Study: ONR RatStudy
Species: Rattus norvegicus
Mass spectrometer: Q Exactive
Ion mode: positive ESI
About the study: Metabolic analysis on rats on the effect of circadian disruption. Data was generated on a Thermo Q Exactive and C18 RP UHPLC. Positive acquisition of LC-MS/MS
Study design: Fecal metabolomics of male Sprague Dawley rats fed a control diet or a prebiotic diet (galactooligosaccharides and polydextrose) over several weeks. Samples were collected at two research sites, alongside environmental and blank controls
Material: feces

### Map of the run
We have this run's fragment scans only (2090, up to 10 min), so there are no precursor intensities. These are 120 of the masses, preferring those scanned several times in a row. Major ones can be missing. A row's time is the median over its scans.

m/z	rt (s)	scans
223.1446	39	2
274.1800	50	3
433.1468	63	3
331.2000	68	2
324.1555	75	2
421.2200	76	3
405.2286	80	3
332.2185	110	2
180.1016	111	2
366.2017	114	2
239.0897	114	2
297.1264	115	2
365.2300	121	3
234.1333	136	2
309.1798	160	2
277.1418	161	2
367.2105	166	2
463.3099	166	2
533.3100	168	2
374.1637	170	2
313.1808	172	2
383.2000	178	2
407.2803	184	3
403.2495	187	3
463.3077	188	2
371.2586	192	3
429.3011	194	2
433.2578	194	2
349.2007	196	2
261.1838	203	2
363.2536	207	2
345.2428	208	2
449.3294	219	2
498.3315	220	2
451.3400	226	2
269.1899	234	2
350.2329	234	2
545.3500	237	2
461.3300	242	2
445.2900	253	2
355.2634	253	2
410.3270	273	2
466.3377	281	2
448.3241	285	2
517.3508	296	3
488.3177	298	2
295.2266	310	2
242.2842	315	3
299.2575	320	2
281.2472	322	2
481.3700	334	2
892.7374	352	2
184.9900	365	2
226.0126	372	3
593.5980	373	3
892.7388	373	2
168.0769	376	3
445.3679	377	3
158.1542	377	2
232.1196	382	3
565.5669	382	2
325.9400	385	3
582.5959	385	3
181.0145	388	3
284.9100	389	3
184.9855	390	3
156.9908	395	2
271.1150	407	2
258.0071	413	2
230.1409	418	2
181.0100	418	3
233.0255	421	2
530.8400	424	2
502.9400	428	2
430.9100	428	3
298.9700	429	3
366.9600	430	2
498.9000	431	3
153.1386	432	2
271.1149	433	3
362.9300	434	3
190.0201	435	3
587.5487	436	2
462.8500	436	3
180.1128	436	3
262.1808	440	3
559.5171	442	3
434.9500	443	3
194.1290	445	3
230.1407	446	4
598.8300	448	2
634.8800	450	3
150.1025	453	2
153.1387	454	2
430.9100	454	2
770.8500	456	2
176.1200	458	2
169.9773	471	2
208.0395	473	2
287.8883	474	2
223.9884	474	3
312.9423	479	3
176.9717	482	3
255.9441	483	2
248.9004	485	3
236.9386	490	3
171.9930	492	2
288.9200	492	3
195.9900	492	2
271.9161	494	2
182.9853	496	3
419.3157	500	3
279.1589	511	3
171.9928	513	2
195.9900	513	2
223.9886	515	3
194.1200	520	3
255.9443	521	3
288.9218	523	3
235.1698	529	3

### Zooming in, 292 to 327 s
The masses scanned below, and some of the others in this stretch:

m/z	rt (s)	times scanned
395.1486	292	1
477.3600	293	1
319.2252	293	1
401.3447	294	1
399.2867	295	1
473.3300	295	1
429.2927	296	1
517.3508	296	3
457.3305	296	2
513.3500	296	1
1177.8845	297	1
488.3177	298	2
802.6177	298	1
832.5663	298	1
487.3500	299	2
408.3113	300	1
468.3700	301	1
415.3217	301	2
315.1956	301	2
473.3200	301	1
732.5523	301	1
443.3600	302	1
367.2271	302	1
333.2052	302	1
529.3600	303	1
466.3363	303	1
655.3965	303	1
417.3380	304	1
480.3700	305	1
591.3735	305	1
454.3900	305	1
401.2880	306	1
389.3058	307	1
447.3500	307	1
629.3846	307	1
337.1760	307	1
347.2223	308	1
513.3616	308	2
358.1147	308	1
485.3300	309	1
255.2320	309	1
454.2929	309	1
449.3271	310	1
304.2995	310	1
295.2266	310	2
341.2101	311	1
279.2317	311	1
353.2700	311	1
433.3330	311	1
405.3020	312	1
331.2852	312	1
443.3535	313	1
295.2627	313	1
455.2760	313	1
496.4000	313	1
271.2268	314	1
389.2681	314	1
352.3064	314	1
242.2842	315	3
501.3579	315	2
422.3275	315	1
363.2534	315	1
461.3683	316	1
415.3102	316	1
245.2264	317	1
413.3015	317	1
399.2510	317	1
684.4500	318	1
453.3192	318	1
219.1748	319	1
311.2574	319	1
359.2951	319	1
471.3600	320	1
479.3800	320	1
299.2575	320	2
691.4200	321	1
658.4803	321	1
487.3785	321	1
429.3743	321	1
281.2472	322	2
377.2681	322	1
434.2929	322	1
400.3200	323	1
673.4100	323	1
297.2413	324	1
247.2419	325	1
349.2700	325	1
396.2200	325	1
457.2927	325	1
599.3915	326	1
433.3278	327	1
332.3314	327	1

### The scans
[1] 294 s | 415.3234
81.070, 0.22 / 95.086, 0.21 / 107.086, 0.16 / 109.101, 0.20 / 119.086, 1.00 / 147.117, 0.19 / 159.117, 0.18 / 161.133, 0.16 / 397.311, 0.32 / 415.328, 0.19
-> Ion formula C27H43O3+; adduct and structure open. Estimated probability 1.00. Likely class: Steroids and steroid derivatives.
Peak assignments:
  81.070 C6H9+
  95.086 C7H11+
  107.086 C8H11+
  109.101 C8H13+
  119.086 C9H11+
  147.117 C11H15+
  159.117 C12H15+
  161.133 C12H17+
  397.311 C27H41O2+ (H2O lost)

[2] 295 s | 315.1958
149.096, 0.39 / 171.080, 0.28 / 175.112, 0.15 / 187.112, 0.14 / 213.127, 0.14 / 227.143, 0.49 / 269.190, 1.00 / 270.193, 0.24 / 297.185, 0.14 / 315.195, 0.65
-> [M+H]+ of C20H26O3; a weak lead is CC(C)c1ccc2c(c1)C(=O)CC1C(C)(C(=O)O)CCCC21C or something close to it. Estimated probability 0.67.
Chance of each structure for C20H26O3 [M+H]+:
  CC(C)c1ccc2c(c1)C(=O)CC1C(C)(C(=O)O)CCCC21C 0.49
  CC(C)c1cc2c(cc1O)C1(C)CCCC3(C)C(=O)OC(C2)C31 0.06
  CC(C)c1cc2c(cc1O)C13CCCC(C)(COC1=O)C3CC2 0.04
  something else 0.41
Peak assignments:
  149.096 C10H13O+
  171.080 C12H11O+
  175.112 C12H15O+
  187.112 C13H15O+
  213.127 C15H17O+
  227.143 C16H19O+ (C4H8O2 lost)
  269.190 C19H25O+ (CH2O2 lost)
  297.185 C20H25O2+ (H2O lost)
  315.195 precursor

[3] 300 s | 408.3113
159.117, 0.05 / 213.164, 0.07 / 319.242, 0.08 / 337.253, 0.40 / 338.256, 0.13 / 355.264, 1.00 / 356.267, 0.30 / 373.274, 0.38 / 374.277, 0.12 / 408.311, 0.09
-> [M+NH4]+ of C24H38O4; a weak lead is 7alpha-hydroxy-3-oxo-5beta-cholan-24-oate, CC(CCC(=O)O)C1CCC2C3C(O)CC4CC(=O)CCC4(C)C3CCC12C or something close to it. Estimated probability 0.68. Likely class: Steroids and steroid derivatives.
Chance of each structure for C24H38O4 [M+NH4]+:
  7alpha-hydroxy-3-oxo-5beta-cholan-24-oate, CC(CCC(=O)O)C1CCC2C3C(O)CC4CC(=O)CCC4(C)C3CCC12C 0.41
  12alpha-hydroxy-3-oxo-5beta-cholan-24-oate, CC(CCC(=O)O)C1CCC2C3CCC4CC(=O)CCC4(C)C3CC(O)C12C 0.24
  3beta-Hydroxy-11-oxo-5beta-cholan-24-oic Acid, CC(CCC(=O)O)C1CCC2C3CCC4CC(O)CCC4(C)C3C(=O)CC12C 0.06
  CC(CCC(=O)O)C1CCC2C3CC(=O)C4CC(O)CCC4(C)C3CCC12C 0.05
  something else 0.24
Peak assignments:
  159.117 C12H15+
  213.164 C16H21+
  319.242 C24H31+
  337.253 C24H33O+
  355.264 C24H35O2+ (2 H2O + NH3 lost)
  373.274 C24H37O3+ (H2O + NH3 lost)
  408.311 precursor

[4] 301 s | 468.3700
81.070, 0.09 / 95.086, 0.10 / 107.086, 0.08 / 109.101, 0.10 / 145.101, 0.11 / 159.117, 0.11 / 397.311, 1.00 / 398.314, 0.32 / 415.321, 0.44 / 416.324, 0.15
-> trihydroxycholestanoic acid, C27H46O5, [M+NH4]+, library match (level 2). SMILES CC(CCCC(C)C1CCC2C3C(O)CC4CC(O)CCC4(C)C3CC(O)C12C)C(=O)O.
Peak assignments:
  81.070 C6H9+
  95.086 C7H11+
  107.086 C8H11+
  109.101 C8H13+
  145.101 C11H13+
  159.117 C12H15+
  397.311 C27H41O2+
  415.321 C27H43O3+ (2 H2O + NH3 lost)

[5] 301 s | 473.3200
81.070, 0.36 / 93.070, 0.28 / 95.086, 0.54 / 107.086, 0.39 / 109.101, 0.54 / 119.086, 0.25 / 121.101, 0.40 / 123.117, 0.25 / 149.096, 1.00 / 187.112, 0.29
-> Tentatively trihydroxycholestanoic acid, CC(CCCC(C)C1CCC2C3C(O)CC4CC(O)CCC4(C)C3CC(O)C12C)C(=O)O (C27H46O5, [M+Na]+). Another ion of the same compound would help confirm this. Estimated probability 0.61.
Peak assignments:
  81.070 C6H9+
  93.070 C7H9+
  95.086 C7H11+
  107.086 C8H11+
  109.101 C8H13+
  119.086 C9H11+
  123.117 C9H15+
  149.096 C10H13O+
  187.112 C13H15O+

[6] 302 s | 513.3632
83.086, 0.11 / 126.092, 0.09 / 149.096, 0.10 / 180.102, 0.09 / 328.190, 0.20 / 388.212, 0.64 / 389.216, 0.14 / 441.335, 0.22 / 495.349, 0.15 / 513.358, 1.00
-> Fragments with one fitting formula: 83.086 C6H11+.

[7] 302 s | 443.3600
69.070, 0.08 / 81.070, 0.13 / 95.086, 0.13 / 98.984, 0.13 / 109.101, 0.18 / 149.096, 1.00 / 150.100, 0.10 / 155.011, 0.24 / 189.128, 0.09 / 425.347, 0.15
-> Fragments with one fitting formula: 109.101 C8H13+, 95.086 C7H11+, 81.070 C6H9+, 69.070 C5H9+. Ranked ion formulas (unconfirmed): C23H47N4O4+ 0.18.

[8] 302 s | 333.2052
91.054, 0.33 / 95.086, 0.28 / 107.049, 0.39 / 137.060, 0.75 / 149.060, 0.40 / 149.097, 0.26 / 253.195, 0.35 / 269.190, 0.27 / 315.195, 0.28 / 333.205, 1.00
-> Best ion formula, uncertain: C20H29O4+. Estimated probability 0.70.
Peak assignments:
  91.054 C7H7+
  95.086 C7H11+
  107.049 C7H7O+
  137.060 C8H9O2+
  149.060 C9H9O2+
  149.097 C10H13O+
  253.195 C19H25+ (CH4O4 lost)
  269.190 C19H25O+ (CH2O2 + H2O lost)
  315.195 C20H27O3+ (H2O lost)
  333.205 precursor

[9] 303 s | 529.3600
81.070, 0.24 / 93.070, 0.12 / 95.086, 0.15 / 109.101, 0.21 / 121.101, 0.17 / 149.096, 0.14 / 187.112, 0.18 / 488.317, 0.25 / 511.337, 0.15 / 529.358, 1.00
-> Fragments with one fitting formula: 109.101 C8H13+, 95.086 C7H11+, 93.070 C7H9+, 81.070 C6H9+.

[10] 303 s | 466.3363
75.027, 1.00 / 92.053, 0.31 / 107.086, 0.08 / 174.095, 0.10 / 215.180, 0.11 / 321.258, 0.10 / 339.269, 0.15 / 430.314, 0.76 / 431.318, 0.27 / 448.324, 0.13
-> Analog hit: Met-HDCA | CSCCC(NC(=O)CCC(C)C1CCC2C3CC(O)C4CC(O)CCC4(C)C3CCC12C)C(=O)O | [M+H]+ | delta -58.0055 | -C2H2O2. 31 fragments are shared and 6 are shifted. That gives C27H47NO3S ([M+H]+). The scaffold is a hypothesis.
Peak assignments:
  75.027 C3H7S+
  92.053 C3H10NS+
  107.086 C8H11+
  174.095 C8H16NOS+
  215.180 C16H23+
  321.258 C24H33+
  339.269 C24H35O+
  430.314 C27H44NOS+ (2 H2O lost)
  448.324 C27H46NO2S+ (H2O lost)

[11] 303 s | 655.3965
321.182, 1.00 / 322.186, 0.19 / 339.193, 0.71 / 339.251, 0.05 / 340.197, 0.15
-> Best ion formula, uncertain: C40H56NaO6+. Estimated probability 0.75.
Peak assignments:
  321.182 C20H26NaO2+
  339.251 C18H36NaO4+

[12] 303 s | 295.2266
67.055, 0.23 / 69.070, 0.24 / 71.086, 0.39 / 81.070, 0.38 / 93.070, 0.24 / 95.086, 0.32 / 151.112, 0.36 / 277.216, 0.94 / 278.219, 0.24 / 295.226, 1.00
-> Ion formula C18H31O3+; adduct and structure open. Estimated probability 1.00.
Peak assignments:
  67.055 C5H7+
  69.070 C5H9+
  71.086 C5H11+
  81.070 C6H9+
  93.070 C7H9+
  95.086 C7H11+
  151.112 C10H15O+
  277.216 C18H29O2+ (H2O lost)
  295.226 precursor

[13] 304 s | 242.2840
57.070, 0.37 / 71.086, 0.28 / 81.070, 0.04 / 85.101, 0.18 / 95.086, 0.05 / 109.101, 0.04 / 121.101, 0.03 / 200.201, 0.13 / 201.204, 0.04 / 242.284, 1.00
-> Ion formula C16H36N+; adduct and structure open. Estimated probability 1.00.
Peak assignments:
  57.070 C4H9+
  71.086 C5H11+
  85.101 C6H13+
  242.284 precursor

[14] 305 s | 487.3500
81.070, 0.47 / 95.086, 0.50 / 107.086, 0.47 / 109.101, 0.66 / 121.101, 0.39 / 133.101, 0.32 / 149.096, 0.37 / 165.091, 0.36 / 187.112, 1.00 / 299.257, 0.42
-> Fragments with one fitting formula: 133.101 C10H13+, 109.101 C8H13+, 107.086 C8H11+, 95.086 C7H11+, 81.070 C6H9+.

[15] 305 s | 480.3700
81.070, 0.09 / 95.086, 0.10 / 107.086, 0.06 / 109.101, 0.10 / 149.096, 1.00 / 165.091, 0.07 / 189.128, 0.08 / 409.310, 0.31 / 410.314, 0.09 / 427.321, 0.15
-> Ion C28H50NO5+, likely [M+NH4]+ of C28H46O5; structure open. A better scan would help confirm this. Estimated probability 0.78.
Peak assignments:
  81.070 C6H9+
  95.086 C7H11+
  107.086 C8H11+
  109.101 C8H13+
  149.096 C10H13O+
  165.091 C10H13O2+
  189.128 C13H17O+
  409.310 C28H41O2+
  427.321 C28H43O3+ (2 H2O + NH3 lost)

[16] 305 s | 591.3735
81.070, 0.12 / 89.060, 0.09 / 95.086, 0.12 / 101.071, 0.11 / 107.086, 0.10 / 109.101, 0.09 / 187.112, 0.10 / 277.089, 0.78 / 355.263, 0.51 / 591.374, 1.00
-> Ion C28H56NaO11+, likely [M+Na]+ of C28H56O11; structure open. Another ion of the same compound would help confirm this. Estimated probability 0.72.
Peak assignments:
  81.070 C6H9+
  89.060 C4H9O2+
  95.086 C7H11+
  107.086 C8H11+
  109.101 C8H13+
  187.112 C13H15O+
  277.089 C9H18NaO8+
  591.374 precursor

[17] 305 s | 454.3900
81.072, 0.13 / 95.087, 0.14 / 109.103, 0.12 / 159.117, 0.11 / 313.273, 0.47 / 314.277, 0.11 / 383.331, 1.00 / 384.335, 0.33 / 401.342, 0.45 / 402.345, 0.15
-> Likely 5beta-cholestane-3alpha,7alpha,12alpha,26-tetrol, CC(CO)CCCC(C)C1CCC2C3C(O)CC4CC(O)CCC4(C)C3CC(O)C12C or a close isomer (C27H48O4, [M+NH4]+). Estimated probability 0.80. Likely class: Steroids and steroid derivatives. A better scan would help confirm this.
Chance of each structure for C27H48O4 [M+NH4]+:
  5beta-cholestane-3alpha,7alpha,12alpha,26-tetrol, CC(CO)CCCC(C)C1CCC2C3C(O)CC4CC(O)CCC4(C)C3CC(O)C12C 0.34
  5beta-Cholestane-3alpha,7alpha,12alpha,23-tetrol, CC(C)CC(O)CC(C)C1CCC2C3C(O)CC4CC(O)CCC4(C)C3CC(O)C12C 0.04
  Cholestane-3,7,12,25-tetrol, CC(CCCC(C)(C)O)C1CCC2C3C(O)CC4CC(O)CCC4(C)C3CC(O)C12C 0.04
  5alpha-Cholestane-3alpha,7alpha,16alpha,26-tetrol, CC(CO)CCCC(C)C1C(O)CC2C3C(O)CC4CC(O)CCC4(C)C3CCC21C 0.03
  5beta-cholestane-3alpha,7alpha,12alpha,24-tetrol, CC(C)C(O)CCC(C)C1CCC2C3C(O)CC4CC(O)CCC4(C)C3CC(O)C12C 0.03
  something else 0.52
Peak assignments:
  159.117 C12H15+
  313.273 C19H37O3+
  383.331 C27H43O+
  401.342 C27H45O2+ (2 H2O + NH3 lost)

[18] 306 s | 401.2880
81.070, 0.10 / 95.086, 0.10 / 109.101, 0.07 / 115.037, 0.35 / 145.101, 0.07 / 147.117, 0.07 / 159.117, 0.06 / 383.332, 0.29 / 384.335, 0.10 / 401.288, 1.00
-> Ion C20H42NaO6+, likely [M+Na]+ of C20H42O6; structure open. A better scan would help confirm this. Estimated probability 0.80.
Peak assignments:
  81.070 C6H9+
  95.086 C7H11+
  109.101 C8H13+
  115.037 C3H8NaO3+
  145.101 C11H13+
  147.117 C11H15+
  159.117 C12H15+
  401.288 precursor

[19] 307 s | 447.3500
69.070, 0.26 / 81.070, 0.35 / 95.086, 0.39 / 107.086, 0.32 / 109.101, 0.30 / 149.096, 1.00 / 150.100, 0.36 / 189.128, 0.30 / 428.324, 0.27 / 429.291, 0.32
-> Best ion formula, uncertain: C28H47O4+. A better scan would help confirm this. Estimated probability 0.67.
Peak assignments:
  69.070 C5H9+
  81.070 C6H9+
  95.086 C7H11+
  107.086 C8H11+
  109.101 C8H13+
  149.096 C10H13O+
  189.128 C13H17O+

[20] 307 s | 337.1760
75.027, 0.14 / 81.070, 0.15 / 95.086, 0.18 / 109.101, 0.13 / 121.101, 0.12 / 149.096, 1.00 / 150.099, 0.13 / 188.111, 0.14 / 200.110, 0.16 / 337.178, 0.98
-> Ion C20H26NaO3+, likely [M+Na]+ of C20H26O3; structure open. A better scan would help confirm this. Estimated probability 0.86.
Chance of each structure for C20H26O3 [M+Na]+:
  4-Oxoretinoic acid, CC(C=CC1=C(C)C(=O)CCC1(C)C)=CC=CC(C)=CC(=O)O 0.28
  CC(C)C1=C2C3CC=C(C=O)CC(=O)C3(C)CCC2(C=O)CC1 0.04
  Momilactone A, C=CC1(C)CCC2C(=CC3OC(=O)C4(C)C(=O)CCC2(C)C34)C1 0.04
  DACP analog of retinoic acid, CC(=O)C1=C(C=CC(C)=CC=CC(C)=CC(=O)O)C(C)(C)CC1 0.03
  something else 0.61
Peak assignments:
  81.070 C6H9+
  95.086 C7H11+
  109.101 C8H13+
  149.096 C10H13O+
  337.178 precursor

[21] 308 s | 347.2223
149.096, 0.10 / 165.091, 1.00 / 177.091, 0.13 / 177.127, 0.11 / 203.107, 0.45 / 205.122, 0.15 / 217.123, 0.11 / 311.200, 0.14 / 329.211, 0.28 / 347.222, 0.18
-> Ion C21H31O4+, likely [M+H]+ of C21H30O4; structure open. Estimated probability 0.96.
Chance of each structure for C21H30O4 [M+H]+:
  Cc1c(C)c2c(c(C)c1O)C=CC(C)(CCCC(C)CCC(=O)O)O2 (in silico) 0.13
  something else 0.87
Peak assignments:
  149.096 C10H13O+
  165.091 C10H13O2+
  177.091 C11H13O2+
  177.127 C12H17O+
  203.107 C13H15O2+
  205.122 C13H17O2+
  217.123 C14H17O2+
  311.200 C21H27O2+ (2 H2O lost)
  329.211 C21H29O3+ (H2O lost)
  347.222 precursor

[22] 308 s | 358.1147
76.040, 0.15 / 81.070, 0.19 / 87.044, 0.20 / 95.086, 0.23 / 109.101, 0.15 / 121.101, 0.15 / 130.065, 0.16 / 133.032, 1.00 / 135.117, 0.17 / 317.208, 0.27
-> Best ion formula, uncertain: C15H20NO9+. This spectrum alone may not be enough to confirm it. Estimated probability 0.51.
Peak assignments:
  76.040 C2H6NO2+
  81.070 C6H9+
  87.044 C4H7O2+
  95.086 C7H11+
  109.101 C8H13+
  130.065 C9H8N+
  135.117 C10H15+

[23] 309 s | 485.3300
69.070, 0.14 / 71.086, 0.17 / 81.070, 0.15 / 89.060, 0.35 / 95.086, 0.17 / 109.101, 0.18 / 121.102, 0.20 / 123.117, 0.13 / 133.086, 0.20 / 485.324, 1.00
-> Fragments with one fitting formula: 123.117 C9H15+, 109.101 C8H13+, 95.086 C7H11+, 89.060 C4H9O2+, 81.070 C6H9+, 71.086 C5H11+, 69.070 C5H9+.

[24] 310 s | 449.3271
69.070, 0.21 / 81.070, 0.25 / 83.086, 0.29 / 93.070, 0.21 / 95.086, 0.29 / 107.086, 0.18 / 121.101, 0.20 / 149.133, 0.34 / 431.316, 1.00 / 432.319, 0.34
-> Best ion formula, uncertain: C27H45O5+. Another ion of the same compound would help confirm this. Estimated probability 0.88.
Peak assignments:
  69.070 C5H9+
  81.070 C6H9+
  83.086 C6H11+
  93.070 C7H9+
  95.086 C7H11+
  107.086 C8H11+
  149.133 C11H17+
  431.316 C27H43O4+ (H2O lost)

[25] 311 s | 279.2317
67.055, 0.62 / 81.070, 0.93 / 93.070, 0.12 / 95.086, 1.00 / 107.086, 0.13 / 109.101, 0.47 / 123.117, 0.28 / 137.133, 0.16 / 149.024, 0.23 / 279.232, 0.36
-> Ion formula C18H31O2+; adduct and structure open. Estimated probability 1.00. Likely class: Fatty Acyls.
Peak assignments:
  67.055 C5H7+
  81.070 C6H9+
  93.070 C7H9+
  95.086 C7H11+
  107.086 C8H11+
  109.101 C8H13+
  123.117 C9H15+
  137.133 C10H17+
  279.232 precursor

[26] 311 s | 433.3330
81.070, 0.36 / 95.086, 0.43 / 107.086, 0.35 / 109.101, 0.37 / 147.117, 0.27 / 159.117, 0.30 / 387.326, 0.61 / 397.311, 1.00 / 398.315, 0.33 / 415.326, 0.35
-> Ion formula C27H45O4+; adduct and structure open. Estimated probability 1.00. Likely class: Steroids and steroid derivatives.
Peak assignments:
  81.070 C6H9+
  95.086 C7H11+
  107.086 C8H11+
  109.101 C8H13+
  147.117 C11H15+
  159.117 C12H15+
  387.326 C26H43O2+ (CH2O2 lost)
  397.311 C27H41O2+ (2 H2O lost)

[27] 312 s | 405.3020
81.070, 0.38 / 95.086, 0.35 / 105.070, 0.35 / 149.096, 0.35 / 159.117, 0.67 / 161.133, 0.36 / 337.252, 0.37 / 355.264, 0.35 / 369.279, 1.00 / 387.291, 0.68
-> [M+H]+ of C25H40O4; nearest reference C(=O)(CCC(C)C1CCC2C3CC(=O)C4CC(O)CCC4(C)C3CCC12C)OC, or a close isomer. Alternative with the same formula: methyl (3alpha)-3-hydroxy-12-oxocholan-24-oate (COC(=O)CCC(C)C1CCC2C3CCC4CC(O)CCC4(C)C3CC(=O)C12C).
Peak assignments:
  81.070 C6H9+
  95.086 C7H11+
  105.070 C8H9+
  159.117 C12H15+
  161.133 C12H17+
  337.252 C24H33O+
  355.264 C24H35O2+
  369.279 C25H37O2+ (2 H2O lost)
  387.291 C25H39O3+ (H2O lost)

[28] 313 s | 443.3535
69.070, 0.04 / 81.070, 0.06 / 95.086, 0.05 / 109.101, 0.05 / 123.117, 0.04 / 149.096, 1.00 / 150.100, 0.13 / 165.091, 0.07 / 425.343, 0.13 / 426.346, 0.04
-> Ion formula C29H47O3+; adduct and structure open. Estimated probability 0.99. Likely class: Prenol lipids.
Peak assignments:
  81.070 C6H9+
  95.086 C7H11+
  109.101 C8H13+
  149.096 C10H13O+
  165.091 C10H13O2+
  425.343 C29H45O2+ (H2O lost)

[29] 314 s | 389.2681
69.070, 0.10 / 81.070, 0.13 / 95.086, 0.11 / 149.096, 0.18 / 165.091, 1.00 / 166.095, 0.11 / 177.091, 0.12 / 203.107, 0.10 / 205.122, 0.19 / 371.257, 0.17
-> Ion formula C24H37O4+; adduct and structure open. Estimated probability 1.00. Likely class: Prenol lipids.
Peak assignments:
  69.070 C5H9+
  81.070 C6H9+
  95.086 C7H11+
  149.096 C10H13O+
  165.091 C10H13O2+
  177.091 C11H13O2+
  203.107 C13H15O2+
  205.122 C13H17O2+
  371.257 C24H35O3+ (H2O lost)

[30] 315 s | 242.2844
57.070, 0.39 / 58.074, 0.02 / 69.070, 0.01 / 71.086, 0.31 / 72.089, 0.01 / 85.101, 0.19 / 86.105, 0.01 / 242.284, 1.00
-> Ion formula C16H36N+; adduct and structure open. Estimated probability 1.00. Likely class: Organonitrogen compounds.
Peak assignments:
  57.070 C4H9+
  71.086 C5H11+
  85.101 C6H13+
  242.284 precursor

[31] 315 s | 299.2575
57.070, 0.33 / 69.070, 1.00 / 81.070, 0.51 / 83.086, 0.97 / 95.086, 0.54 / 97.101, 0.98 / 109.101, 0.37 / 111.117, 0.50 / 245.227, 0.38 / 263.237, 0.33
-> Ion formula C18H35O3+; adduct and structure open. Estimated probability 1.00.
Peak assignments:
  57.070 C4H9+
  69.070 C5H9+
  81.070 C6H9+
  83.086 C6H11+
  95.086 C7H11+
  97.101 C7H13+
  109.101 C8H13+
  111.117 C8H15+
  245.227 C18H29+ (3 H2O lost)
  263.237 C18H31O+ (2 H2O lost)

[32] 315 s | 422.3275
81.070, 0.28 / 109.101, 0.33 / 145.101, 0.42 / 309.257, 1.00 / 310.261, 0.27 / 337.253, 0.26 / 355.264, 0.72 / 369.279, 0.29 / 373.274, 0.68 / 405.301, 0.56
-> Appears at about the same time as scan 27, and the two masses fit one molecule, C25H40O4, as [M+H]+ there and [M+NH4]+ here. Without that clue: Likely methyl (3alpha)-3-hydroxy-12-oxocholan-24-oate, COC(=O)CCC(C)C1CCC2C3CCC4CC(O)CCC4(C)C3CC(=O)C12C or a close isomer (C25H40O4, [M+NH4]+). Estimated probability 0.90. Likely class: Steroids and steroid derivatives.
Chance of each structure for C25H40O4 [M+NH4]+:
  methyl (3alpha)-3-hydroxy-12-oxocholan-24-oate, COC(=O)CCC(C)C1CCC2C3CCC4CC(O)CCC4(C)C3CC(=O)C12C 0.35
  COC1CCC2(C)C(CCC3C2CC(=O)C2(C)C(C(C)CCC(=O)O)CCC32)C1 0.09
  COC(=O)CCC(C)C1CCC2C3CCC4CCCCC4(C)C3C(O)C(=O)C12C 0.03
  something else 0.53
Peak assignments:
  81.070 C6H9+
  109.101 C8H13+
  145.101 C11H13+
  309.257 C23H33+
  337.253 C24H33O+
  355.264 C24H35O2+
  369.279 C25H37O2+ (2 H2O + NH3 lost)
  373.274 C24H37O3+
  405.301 C25H41O4+ (NH3 lost)

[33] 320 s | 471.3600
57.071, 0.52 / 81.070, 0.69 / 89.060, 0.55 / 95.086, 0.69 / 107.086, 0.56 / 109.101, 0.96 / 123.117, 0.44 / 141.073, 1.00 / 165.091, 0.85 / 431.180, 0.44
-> Fragments with one fitting formula: 123.117 C9H15+, 109.101 C8H13+, 107.086 C8H11+, 95.086 C7H11+, 89.060 C4H9O2+, 81.070 C6H9+, 57.071 C4H9+.

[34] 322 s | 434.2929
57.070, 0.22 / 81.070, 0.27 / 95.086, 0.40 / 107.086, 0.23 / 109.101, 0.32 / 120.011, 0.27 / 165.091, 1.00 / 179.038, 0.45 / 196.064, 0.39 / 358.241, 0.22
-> [M+H]+ of C22H43NO5S; a weak lead is CCCCCCCCCCCCCCCC(=O)NC(CSCC(O)CO)C(=O)O or something close to it. Estimated probability 0.51.
Peak assignments:
  57.070 C4H9+
  81.070 C6H9+
  95.086 C7H11+
  107.086 C8H11+
  109.101 C8H13+
  120.011 C3H6NO2S+
  165.091 C10H13O2+
  179.038 C6H11O4S+
  196.064 C6H14NO4S+
  358.241 C19H36NO3S+ (C3H8O2 lost)

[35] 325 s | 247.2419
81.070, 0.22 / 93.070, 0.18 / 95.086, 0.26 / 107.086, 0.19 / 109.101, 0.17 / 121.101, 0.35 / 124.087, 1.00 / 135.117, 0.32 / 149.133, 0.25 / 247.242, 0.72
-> Ion formula C18H31+; adduct and structure open. Estimated probability 1.00.
Chance of each structure:
  octadeca-7,9,12-trien-6-ol, CCCCCC=CCC=CC=CC(O)CCCCC as [M+H-H2O]+ 0.16
  octadeca-9,12,15-trien-8-ol, CCC=CCC=CCC=CC(O)CCCCCCC as [M+H-H2O]+ 0.08
  octadeca-3,6,9,12-tetraene, CCC=CCC=CCC=CCC=CCCCCC as [M+H]+ 0.06
  something else 0.70
Peak assignments:
  81.070 C6H9+
  93.070 C7H9+
  95.086 C7H11+
  107.086 C8H11+
  109.101 C8H13+
  135.117 C10H15+
  149.133 C11H17+ (C7H14 lost)
  247.242 precursor

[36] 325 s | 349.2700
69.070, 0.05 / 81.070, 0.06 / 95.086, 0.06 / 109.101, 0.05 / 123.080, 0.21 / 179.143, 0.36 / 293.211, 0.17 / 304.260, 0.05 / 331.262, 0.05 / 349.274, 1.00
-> Fragments with one fitting formula: 109.101 C8H13+, 95.086 C7H11+, 81.070 C6H9+, 69.070 C5H9+.

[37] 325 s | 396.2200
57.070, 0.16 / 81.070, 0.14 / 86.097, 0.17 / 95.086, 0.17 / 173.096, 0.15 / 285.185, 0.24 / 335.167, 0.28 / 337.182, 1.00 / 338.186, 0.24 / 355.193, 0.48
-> Best ion formula, uncertain: C21H34NO4S+. Estimated probability 0.79.
Peak assignments:
  57.070 C4H9+
  81.070 C6H9+
  86.097 C5H12N+
  95.086 C7H11+
  173.096 C12H13O+
  285.185 C19H25O2+
  335.167 C19H27O3S+ (C2H7NO lost)
  337.182 C19H29O3S+ (C2H5NO lost)
  355.193 C19H31O4S+ (C2H3N lost)

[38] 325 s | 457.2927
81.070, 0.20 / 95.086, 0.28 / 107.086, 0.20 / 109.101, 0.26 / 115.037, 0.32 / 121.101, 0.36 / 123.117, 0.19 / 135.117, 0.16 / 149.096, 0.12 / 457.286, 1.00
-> Fragments with one fitting formula: 135.117 C10H15+, 123.117 C9H15+, 109.101 C8H13+, 107.086 C8H11+, 95.086 C7H11+, 81.070 C6H9+.

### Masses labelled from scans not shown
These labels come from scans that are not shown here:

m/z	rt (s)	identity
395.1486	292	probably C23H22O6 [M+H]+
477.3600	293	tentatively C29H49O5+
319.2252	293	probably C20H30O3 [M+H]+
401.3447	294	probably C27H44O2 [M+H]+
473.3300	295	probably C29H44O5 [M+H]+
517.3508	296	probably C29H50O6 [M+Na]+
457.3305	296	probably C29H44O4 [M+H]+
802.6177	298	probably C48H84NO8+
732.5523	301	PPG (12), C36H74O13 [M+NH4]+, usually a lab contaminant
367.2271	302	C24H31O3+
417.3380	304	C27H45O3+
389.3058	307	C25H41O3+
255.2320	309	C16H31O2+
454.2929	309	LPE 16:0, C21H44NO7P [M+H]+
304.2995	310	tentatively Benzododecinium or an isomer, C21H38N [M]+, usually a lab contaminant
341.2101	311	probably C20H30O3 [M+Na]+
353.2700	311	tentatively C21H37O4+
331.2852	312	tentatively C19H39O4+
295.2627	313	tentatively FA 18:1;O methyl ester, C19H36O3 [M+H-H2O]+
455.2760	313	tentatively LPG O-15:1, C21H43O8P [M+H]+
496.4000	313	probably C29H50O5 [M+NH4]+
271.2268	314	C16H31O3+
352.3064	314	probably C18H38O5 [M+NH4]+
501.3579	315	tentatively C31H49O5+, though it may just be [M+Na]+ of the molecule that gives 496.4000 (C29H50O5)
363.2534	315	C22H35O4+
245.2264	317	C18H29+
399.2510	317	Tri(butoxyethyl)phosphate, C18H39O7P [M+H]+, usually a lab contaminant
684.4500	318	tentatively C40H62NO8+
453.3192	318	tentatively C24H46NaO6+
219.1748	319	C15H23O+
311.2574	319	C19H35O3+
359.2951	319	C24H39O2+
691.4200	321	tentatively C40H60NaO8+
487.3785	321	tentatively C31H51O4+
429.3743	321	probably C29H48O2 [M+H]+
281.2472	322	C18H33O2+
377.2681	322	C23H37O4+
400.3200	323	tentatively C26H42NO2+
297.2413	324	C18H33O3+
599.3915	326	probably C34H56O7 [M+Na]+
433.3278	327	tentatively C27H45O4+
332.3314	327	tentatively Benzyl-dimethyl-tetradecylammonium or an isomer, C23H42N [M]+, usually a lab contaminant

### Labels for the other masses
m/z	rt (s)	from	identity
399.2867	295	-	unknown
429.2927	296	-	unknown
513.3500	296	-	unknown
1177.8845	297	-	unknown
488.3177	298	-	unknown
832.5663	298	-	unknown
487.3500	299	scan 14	unknown
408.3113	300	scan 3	tentatively 7alpha-hydroxy-3-oxo-5beta-cholan-24-oate or an isomer, C24H38O4 [M+NH4]+
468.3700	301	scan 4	putatively trihydroxycholestanoic acid, C27H46O5 [M+NH4]+
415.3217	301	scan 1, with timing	probably [M+H-2H2O]+ of the molecule that gives 468.3700 (putatively trihydroxycholestanoic acid)
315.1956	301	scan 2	tentatively CC(C)c1ccc2c(c1)C(=O)CC1C(C)(C(=O)O)CCCC21C or an isomer, C20H26O3 [M+H]+
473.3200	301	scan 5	tentatively trihydroxycholestanoic acid, C27H46O5 [M+Na]+
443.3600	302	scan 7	unknown
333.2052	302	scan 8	tentatively C20H29O4+
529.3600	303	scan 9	unknown
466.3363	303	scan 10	probably C27H47NO3S [M+H]+
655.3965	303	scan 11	tentatively C40H56NaO6+
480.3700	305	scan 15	probably C28H46O5 [M+NH4]+
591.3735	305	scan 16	probably C28H56O11 [M+Na]+
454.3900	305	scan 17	likely 5beta-cholestane-3alpha,7alpha,12alpha,26-tetrol or an isomer, C27H48O4 [M+NH4]+
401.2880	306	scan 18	probably C20H42O6 [M+Na]+
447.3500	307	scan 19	tentatively C28H47O4+
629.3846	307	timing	probably [2M+H]+ of the molecule that gives 337.1760 (C20H26O3)
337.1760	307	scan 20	probably C20H26O3 [M+Na]+
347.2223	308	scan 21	probably C21H30O4 [M+H]+
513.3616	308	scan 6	unknown
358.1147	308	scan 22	tentatively C15H20NO9+
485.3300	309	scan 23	unknown
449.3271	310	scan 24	tentatively C27H45O5+
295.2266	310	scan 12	C18H31O3+
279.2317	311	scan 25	C18H31O2+
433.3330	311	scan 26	C27H45O4+
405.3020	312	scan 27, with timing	tentatively COC(=O)CCC(C)C1CCC2C3CC(=O)C4CC(O)CCC4(C)C3CCC12C or an isomer, C25H40O4 [M+H]+, though it may just be [M+H]+ of the molecule that gives 422.3275 (C25H40O4)
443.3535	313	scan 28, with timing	probably [M+H-2H2O]+ of the molecule that gives 496.4000 (C29H50O5)
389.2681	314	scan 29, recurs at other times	C24H37O4+ (perhaps background, or a peak's tail)
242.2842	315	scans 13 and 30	C16H36N+
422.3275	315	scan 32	likely methyl (3alpha)-3-hydroxy-12-oxocholan-24-oate or an isomer, C25H40O4 [M+NH4]+
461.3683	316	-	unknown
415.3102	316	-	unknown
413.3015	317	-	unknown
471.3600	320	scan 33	unknown
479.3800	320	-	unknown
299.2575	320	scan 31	C18H35O3+
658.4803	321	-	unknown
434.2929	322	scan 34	tentatively CCCCCCCCCCCCCCCC(=O)NC(CSCC(O)CO)C(=O)O or an isomer, C22H43NO5S [M+H]+
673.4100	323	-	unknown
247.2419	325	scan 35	C18H31+
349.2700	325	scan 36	unknown
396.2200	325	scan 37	tentatively C21H34NO4S+
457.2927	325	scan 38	unknown

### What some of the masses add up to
- At 301 s, 2 masses probably come from one molecule, putatively trihydroxycholestanoic acid (C27H46O5): 468.3700 [M+NH4]+ and 415.3217 [M+H-2H2O]+.
- At 307 s, 2 masses probably come from one molecule, C20H26O3: 337.1760 [M+Na]+ and 629.3846 [2M+H]+.
- At 313 s, 2 masses probably come from one molecule, C29H50O5: 496.4000 [M+NH4]+ and 443.3535 [M+H-2H2O]+.